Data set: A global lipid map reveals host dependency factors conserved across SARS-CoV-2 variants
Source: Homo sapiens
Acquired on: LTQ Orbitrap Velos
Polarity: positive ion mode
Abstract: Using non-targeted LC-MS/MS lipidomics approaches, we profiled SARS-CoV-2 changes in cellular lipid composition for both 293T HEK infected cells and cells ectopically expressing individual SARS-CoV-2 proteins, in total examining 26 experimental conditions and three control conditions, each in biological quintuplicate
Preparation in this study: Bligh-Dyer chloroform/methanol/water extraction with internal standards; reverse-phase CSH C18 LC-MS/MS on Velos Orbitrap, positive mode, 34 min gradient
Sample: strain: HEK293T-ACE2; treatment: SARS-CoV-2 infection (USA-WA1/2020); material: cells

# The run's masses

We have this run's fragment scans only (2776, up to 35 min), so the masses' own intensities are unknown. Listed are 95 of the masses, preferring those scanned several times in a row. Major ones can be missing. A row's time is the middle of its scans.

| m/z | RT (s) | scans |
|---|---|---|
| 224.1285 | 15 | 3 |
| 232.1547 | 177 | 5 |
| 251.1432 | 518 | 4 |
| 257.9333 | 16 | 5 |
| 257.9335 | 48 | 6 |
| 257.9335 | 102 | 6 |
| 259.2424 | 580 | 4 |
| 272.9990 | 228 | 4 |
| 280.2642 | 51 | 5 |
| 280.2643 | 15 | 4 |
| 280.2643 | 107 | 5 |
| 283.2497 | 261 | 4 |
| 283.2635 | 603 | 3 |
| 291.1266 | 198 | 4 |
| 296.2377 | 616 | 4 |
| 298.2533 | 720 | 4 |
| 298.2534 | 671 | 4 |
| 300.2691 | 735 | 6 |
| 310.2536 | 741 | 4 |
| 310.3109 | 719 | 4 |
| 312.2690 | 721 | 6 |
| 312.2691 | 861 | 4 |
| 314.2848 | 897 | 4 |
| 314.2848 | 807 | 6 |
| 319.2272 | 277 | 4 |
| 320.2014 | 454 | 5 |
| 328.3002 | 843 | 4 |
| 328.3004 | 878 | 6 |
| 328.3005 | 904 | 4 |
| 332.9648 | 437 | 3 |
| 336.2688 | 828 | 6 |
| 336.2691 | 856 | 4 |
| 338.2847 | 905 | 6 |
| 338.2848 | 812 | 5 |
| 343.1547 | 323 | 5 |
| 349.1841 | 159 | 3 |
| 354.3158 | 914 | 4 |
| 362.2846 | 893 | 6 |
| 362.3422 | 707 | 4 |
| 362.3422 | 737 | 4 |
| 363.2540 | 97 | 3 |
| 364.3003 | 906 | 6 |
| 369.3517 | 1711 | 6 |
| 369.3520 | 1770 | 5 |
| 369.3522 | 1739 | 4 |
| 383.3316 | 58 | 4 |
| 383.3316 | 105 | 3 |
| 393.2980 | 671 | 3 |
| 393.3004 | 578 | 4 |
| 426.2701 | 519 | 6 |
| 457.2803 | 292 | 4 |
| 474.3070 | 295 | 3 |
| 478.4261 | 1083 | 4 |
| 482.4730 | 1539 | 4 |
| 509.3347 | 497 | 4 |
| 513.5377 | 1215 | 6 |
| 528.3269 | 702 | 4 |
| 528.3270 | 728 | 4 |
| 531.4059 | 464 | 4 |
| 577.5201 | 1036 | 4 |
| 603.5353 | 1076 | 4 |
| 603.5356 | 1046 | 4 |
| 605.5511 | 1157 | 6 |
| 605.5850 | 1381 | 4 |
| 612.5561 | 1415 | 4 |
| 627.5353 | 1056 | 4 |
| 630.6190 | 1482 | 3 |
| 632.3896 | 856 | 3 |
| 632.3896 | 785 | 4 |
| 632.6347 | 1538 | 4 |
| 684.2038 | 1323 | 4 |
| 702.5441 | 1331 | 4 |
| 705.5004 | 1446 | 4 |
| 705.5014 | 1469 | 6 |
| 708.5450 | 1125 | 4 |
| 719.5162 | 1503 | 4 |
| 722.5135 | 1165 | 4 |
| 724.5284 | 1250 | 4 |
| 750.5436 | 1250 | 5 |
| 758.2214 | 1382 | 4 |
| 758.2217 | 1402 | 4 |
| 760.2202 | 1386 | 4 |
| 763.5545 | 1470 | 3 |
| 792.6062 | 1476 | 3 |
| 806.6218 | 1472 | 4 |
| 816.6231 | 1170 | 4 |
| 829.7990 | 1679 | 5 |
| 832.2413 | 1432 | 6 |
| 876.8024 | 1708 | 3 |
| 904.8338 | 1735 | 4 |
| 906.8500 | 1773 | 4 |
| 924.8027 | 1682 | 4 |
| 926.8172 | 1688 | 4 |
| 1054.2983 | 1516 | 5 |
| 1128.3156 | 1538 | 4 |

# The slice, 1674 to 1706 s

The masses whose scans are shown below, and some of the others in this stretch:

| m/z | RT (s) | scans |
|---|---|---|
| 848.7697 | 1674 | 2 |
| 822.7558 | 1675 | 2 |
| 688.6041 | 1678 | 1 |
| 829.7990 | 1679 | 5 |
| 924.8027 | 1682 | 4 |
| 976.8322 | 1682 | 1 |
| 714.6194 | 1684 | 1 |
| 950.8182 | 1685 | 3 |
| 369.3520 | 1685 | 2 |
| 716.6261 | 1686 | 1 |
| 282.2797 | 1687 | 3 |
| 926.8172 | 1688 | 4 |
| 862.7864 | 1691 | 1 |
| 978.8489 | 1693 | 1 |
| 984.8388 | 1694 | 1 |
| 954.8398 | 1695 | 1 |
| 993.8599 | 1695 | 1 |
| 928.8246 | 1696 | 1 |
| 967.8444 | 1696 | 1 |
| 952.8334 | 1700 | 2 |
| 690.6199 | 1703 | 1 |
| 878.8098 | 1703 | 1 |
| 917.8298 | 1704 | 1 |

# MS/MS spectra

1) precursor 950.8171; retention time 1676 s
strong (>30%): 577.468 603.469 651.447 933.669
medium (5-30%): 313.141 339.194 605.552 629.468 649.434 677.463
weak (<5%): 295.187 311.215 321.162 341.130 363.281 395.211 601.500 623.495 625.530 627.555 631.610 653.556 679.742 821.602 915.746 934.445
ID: Composition C61H108NO6+; not identified further. A better scan would help confirm this. Some main peaks are unassigned, so the spectrum may be mixed.

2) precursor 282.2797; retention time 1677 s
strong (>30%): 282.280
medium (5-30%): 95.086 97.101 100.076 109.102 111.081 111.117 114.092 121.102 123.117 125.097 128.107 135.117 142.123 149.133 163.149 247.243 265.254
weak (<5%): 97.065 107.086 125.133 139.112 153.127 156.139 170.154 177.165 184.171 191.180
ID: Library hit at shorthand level: FA 18:1 amide | C18H35NO | [M+H]+. Compound class: fatty acid amide.
Peaks:
95.086 C7H11+ (C11H25NO lost)
97.065 C6H9O+ (C12H27N lost)
97.101 C7H13+ (C11H23NO lost)
100.076 C5H10NO+ (C13H26 lost)
107.086 C8H11+
109.102 C8H13+ (C10H23NO lost)
111.081 C7H11O+ (C11H25N lost)
111.117 C8H15+ (C10H21NO lost)
114.092 C6H12NO+ (C12H24 lost)
121.102 C9H13+
123.117 C9H15+ (C9H21NO lost)
125.097 C8H13O+ (C10H23N lost)
125.133 C9H17+ (C9H19NO lost)
128.107 C7H14NO+ (C11H22 lost)
135.117 C10H15+
139.112 C9H15O+ (C9H21N lost)
142.123 C8H16NO+ (C10H20 lost)
149.133 C11H17+
153.127 C10H17O+ (C8H19N lost)
156.139 C9H18NO+ (C9H18 lost)
170.154 C10H20NO+ (C8H16 lost)
184.171 C11H22NO+ (C7H14 lost)
247.243 C18H31+ (H2O + NH3 lost)
265.254 C18H33O+ (NH3 lost)
282.280 C18H36NO+ precursor

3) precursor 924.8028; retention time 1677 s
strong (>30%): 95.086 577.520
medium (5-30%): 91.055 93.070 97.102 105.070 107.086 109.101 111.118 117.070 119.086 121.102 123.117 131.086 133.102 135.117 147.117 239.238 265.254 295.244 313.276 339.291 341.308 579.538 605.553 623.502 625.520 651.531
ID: triacylglycerol; TG 56:6; C59H102O6; [M+NH4]+.
Peaks:
91.055 C7H7+
93.070 C7H9+
95.086 C7H11+
97.102 C7H13+
105.070 C8H9+
107.086 C8H11+
109.101 C8H13+
111.118 C8H15+
117.070 C9H9+
119.086 C9H11+
121.102 C9H13+
123.117 C9H15+
131.086 C10H11+
133.102 C10H13+
135.117 C10H15+
147.117 C11H15+
239.238 C16H31O+
265.254 C18H33O+
339.291 C21H39O3+
577.520 C37H69O4+
605.553 C39H73O4+
625.520 C41H69O4+

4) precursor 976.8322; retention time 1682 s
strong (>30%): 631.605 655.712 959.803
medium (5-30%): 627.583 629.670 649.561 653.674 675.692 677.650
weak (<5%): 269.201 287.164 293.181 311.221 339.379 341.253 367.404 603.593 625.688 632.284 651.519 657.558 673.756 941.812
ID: Ion formula probably C63H110NO6+.
Peaks:
631.605 C42H79O3+
655.712 C47H91+
677.650 C47H83NO+•

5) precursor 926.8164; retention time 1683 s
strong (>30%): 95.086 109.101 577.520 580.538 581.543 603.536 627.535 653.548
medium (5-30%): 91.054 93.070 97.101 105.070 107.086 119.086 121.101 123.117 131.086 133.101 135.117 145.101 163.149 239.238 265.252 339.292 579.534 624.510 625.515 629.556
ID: Lipid: TG 56:5 (C59H104O6, [M+NH4]+). Only the total of carbons and double bonds is known.
Peaks:
91.054 C7H7+
93.070 C7H9+
95.086 C7H11+
97.101 C7H13+
105.070 C8H9+
107.086 C8H11+
109.101 C8H13+
119.086 C9H11+
121.101 C9H13+
123.117 C9H15+
131.086 C10H11+
133.101 C10H13+
135.117 C10H15+
145.101 C11H13+
163.149 C12H19+
239.238 C16H31O+
265.252 C18H33O+
339.292 C24H37N+•
577.520 C37H69O4+
579.534 C37H71O4+
603.536 C39H71O4+
627.535 C41H71O4+

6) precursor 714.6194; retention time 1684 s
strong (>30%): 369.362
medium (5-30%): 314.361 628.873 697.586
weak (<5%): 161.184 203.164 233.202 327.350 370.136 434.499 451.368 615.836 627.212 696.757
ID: Ion formula probably C49H80NO2+.

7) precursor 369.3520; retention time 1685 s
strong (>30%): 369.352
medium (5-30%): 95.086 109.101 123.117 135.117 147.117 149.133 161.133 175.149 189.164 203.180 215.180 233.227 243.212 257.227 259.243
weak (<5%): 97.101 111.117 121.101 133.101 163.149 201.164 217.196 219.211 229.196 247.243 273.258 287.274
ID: Composition C27H45+; not identified further. Class: Steroids and steroid derivatives.
Peaks:
95.086 C7H11+
97.101 C7H13+
109.101 C8H13+
111.117 C8H15+
121.101 C9H13+
123.117 C9H15+
133.101 C10H13+
135.117 C10H15+
147.117 C11H15+
149.133 C11H17+
161.133 C12H17+
163.149 C12H19+
175.149 C13H19+ (C14H26 lost)
189.164 C14H21+ (C13H24 lost)
201.164 C15H21+ (C12H24 lost)
203.180 C15H23+ (C12H22 lost)
215.180 C16H23+ (C11H22 lost)
217.196 C16H25+ (C11H20 lost)
219.211 C16H27+ (C11H18 lost)
229.196 C17H25+ (C10H20 lost)
233.227 C17H29+ (C10H16 lost)
243.212 C18H27+ (C9H18 lost)
247.243 C18H31+ (C9H14 lost)
257.227 C19H29+ (C8H16 lost)
259.243 C19H31+ (C8H14 lost)
273.258 C20H33+ (C7H12 lost)
287.274 C21H35+ (C6H10 lost)
369.352 C27H45+ precursor

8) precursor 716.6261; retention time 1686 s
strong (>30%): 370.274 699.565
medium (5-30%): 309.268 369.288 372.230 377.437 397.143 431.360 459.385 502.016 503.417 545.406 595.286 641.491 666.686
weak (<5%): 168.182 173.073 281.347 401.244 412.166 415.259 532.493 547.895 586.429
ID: Ion formula probably C49H80NO2+. The selected precursor is its M+2 isotope peak.

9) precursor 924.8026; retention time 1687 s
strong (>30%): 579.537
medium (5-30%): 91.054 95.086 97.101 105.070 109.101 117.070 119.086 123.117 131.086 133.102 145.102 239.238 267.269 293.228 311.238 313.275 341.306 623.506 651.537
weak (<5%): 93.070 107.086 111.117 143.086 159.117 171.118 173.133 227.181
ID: Lipid: TG 56:6 (C59H102O6, [M+NH4]+).
Peaks:
91.054 C7H7+
93.070 C7H9+
95.086 C7H11+
97.101 C7H13+
105.070 C8H9+
107.086 C8H11+
109.101 C8H13+
111.117 C8H15+
117.070 C9H9+
119.086 C9H11+
123.117 C9H15+
131.086 C10H11+
133.102 C10H13+
143.086 C11H11+
145.102 C11H13+
159.117 C12H15+
171.118 C13H15+
173.133 C13H17+
239.238 C16H31O+
267.269 C18H35O+
293.228 C22H29+
311.238 C22H31O+
313.275 C19H37O3+
341.306 C21H41O3+
579.537 C37H71O4+
623.506 C41H67O4+
651.537 C43H71O4+

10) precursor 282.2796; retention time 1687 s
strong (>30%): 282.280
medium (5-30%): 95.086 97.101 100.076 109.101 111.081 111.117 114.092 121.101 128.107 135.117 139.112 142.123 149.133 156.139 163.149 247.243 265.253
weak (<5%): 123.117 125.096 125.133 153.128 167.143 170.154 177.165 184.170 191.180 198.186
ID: C18H35NO, seen as [M+H]+: FA 18:1 amide. (fatty acid amide).
Peaks:
95.086 C7H11+ (C11H25NO lost)
97.101 C7H13+ (C11H23NO lost)
100.076 C5H10NO+ (C13H26 lost)
109.101 C8H13+ (C10H23NO lost)
111.081 C7H11O+ (C11H25N lost)
111.117 C8H15+ (C10H21NO lost)
114.092 C6H12NO+ (C12H24 lost)
121.101 C9H13+
123.117 C9H15+ (C9H21NO lost)
125.096 C8H13O+ (C10H23N lost)
125.133 C9H17+ (C9H19NO lost)
128.107 C7H14NO+ (C11H22 lost)
135.117 C10H15+
139.112 C9H15O+ (C9H21N lost)
142.123 C8H16NO+ (C10H20 lost)
149.133 C11H17+
153.128 C10H17O+ (C8H19N lost)
156.139 C9H18NO+ (C9H18 lost)
167.143 C11H19O+ (C7H17N lost)
170.154 C10H20NO+ (C8H16 lost)
184.170 C11H22NO+ (C7H14 lost)
198.186 C12H24NO+ (C6H12 lost)
247.243 C18H31+ (H2O + NH3 lost)
265.253 C18H33O+ (NH3 lost)
282.280 C18H36NO+ precursor

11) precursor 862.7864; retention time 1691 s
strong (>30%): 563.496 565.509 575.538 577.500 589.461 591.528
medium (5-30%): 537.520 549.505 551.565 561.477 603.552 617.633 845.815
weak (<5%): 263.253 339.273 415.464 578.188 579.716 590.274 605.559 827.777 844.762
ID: Composition C54H104NO6+; not identified further.

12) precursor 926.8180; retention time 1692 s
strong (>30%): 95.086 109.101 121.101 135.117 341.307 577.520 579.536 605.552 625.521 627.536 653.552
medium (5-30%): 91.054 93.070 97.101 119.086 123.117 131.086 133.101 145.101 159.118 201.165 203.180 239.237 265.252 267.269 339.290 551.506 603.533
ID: [M+NH4]+ of TG 56:5, C59H104O6 (rule-based lipid annotation).
Peaks:
91.054 C7H7+
93.070 C7H9+
95.086 C7H11+
97.101 C7H13+
109.101 C8H13+
119.086 C9H11+
121.101 C9H13+
123.117 C9H15+
131.086 C10H11+
133.101 C10H13+
135.117 C10H15+
145.101 C11H13+
159.118 C12H15+
201.165 C15H21+
203.180 C15H23+
239.237 C16H31O+
265.252 C18H33O+
267.269 C18H35O+
339.290 C21H39O3+
551.506 C35H67O4+
577.520 C37H69O4+
579.536 C37H71O4+
605.552 C39H73O4+
625.521 C41H69O4+
627.536 C41H71O4+
653.552 C43H73O4+

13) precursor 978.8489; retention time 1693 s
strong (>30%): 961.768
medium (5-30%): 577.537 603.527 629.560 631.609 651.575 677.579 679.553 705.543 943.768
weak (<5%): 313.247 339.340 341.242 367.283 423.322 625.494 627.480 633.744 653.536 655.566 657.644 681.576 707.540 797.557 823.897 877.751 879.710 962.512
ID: Ion formula probably C63H112NO6+. Some main peaks are unassigned, so the spectrum may be mixed.

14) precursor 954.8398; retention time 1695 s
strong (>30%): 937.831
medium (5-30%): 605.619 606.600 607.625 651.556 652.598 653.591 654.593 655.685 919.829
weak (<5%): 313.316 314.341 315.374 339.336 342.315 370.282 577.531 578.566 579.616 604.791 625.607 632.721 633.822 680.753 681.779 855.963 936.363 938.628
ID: Composition C61H110NO6+; not identified further. The selected precursor is its M+2 isotope peak.

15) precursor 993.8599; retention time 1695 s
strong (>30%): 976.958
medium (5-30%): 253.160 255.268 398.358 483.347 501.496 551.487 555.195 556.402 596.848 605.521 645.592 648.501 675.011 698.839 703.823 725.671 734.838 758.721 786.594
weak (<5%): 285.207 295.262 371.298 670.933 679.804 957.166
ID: Ion formula probably C63H113N2O6+. This ion alone may not settle the call.

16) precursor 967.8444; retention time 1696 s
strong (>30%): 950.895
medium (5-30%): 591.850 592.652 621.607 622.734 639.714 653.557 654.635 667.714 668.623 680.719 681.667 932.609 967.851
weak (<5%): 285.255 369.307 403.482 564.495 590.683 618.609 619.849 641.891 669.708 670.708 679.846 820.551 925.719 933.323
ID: Ion formula probably C61H111N2O6+. This ion alone may not settle the call. Some main peaks are unassigned, so the spectrum may be mixed.

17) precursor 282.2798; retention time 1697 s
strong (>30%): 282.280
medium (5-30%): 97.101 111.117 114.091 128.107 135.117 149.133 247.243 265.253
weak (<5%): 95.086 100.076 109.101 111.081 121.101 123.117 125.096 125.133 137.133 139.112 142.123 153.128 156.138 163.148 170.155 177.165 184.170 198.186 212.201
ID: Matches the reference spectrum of FA 18:1 amide: C18H35NO, ion [M+H]+. (fatty acid amide).
Peaks:
95.086 C7H11+ (C11H25NO lost)
97.101 C7H13+ (C11H23NO lost)
100.076 C5H10NO+ (C13H26 lost)
109.101 C8H13+ (C10H23NO lost)
111.081 C7H11O+ (C11H25N lost)
111.117 C8H15+ (C10H21NO lost)
114.091 C6H12NO+ (C12H24 lost)
121.101 C9H13+
123.117 C9H15+ (C9H21NO lost)
125.096 C8H13O+ (C10H23N lost)
125.133 C9H17+ (C9H19NO lost)
128.107 C7H14NO+ (C11H22 lost)
135.117 C10H15+
137.133 C10H17+ (C8H19NO lost)
139.112 C9H15O+ (C9H21N lost)
142.123 C8H16NO+ (C10H20 lost)
149.133 C11H17+
153.128 C10H17O+ (C8H19N lost)
156.138 C9H18NO+ (C9H18 lost)
170.155 C10H20NO+ (C8H16 lost)
184.170 C11H22NO+ (C7H14 lost)
198.186 C12H24NO+ (C6H12 lost)
212.201 C13H26NO+ (C5H10 lost)
247.243 C18H31+ (H2O + NH3 lost)
265.253 C18H33O+ (NH3 lost)
282.280 C18H36NO+ precursor

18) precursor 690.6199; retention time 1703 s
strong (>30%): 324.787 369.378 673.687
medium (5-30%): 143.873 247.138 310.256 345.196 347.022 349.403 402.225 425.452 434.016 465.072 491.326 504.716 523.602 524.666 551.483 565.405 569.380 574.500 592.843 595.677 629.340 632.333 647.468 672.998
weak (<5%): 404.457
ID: Ion formula probably C47H80NO2+. A better scan would help confirm this.

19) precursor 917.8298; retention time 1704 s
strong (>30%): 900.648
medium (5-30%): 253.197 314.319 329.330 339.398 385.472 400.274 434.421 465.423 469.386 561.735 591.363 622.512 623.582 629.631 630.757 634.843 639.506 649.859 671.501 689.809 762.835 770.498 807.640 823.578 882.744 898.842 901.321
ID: Ion formula probably C57H109N2O6+. This ion alone may not settle the call. Some main peaks are unassigned, so the spectrum may be mixed.

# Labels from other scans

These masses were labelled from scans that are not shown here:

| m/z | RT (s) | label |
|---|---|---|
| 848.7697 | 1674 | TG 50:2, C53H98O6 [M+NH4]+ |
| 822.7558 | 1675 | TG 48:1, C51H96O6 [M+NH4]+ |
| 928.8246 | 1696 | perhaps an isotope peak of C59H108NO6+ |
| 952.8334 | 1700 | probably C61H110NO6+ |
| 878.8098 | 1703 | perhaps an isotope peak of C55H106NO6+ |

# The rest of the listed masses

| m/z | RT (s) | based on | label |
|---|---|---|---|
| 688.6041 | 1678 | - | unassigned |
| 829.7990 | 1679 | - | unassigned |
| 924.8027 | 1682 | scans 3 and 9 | TG 56:6, C59H102O6 [M+NH4]+ |
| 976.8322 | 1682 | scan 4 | tentatively C63H110NO6+ |
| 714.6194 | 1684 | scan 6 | tentatively C49H80NO2+ |
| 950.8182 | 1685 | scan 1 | probably C61H108NO6+ (the spectrum may be mixed) |
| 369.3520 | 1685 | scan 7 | C27H45+ |
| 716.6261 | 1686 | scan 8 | perhaps an isotope peak of C49H80NO2+ |
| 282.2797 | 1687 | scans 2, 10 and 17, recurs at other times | putatively FA 18:1 amide, C18H35NO [M+H]+, usually a lab contaminant (perhaps background, or a peak's tail) |
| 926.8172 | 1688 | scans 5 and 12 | TG 56:5, C59H104O6 [M+NH4]+ |
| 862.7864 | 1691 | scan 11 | probably C54H104NO6+ |
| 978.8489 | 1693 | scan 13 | tentatively C63H112NO6+ (the spectrum may be mixed) |
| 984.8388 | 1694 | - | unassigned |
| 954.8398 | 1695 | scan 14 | perhaps an isotope peak of C61H110NO6+ |
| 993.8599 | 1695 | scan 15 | tentatively C63H113N2O6+ |
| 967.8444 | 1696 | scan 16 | tentatively C61H111N2O6+ (the spectrum may be mixed) |
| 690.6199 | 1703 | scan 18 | tentatively C47H80NO2+ |
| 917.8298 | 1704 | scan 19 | tentatively C57H109N2O6+ (the spectrum may be mixed) |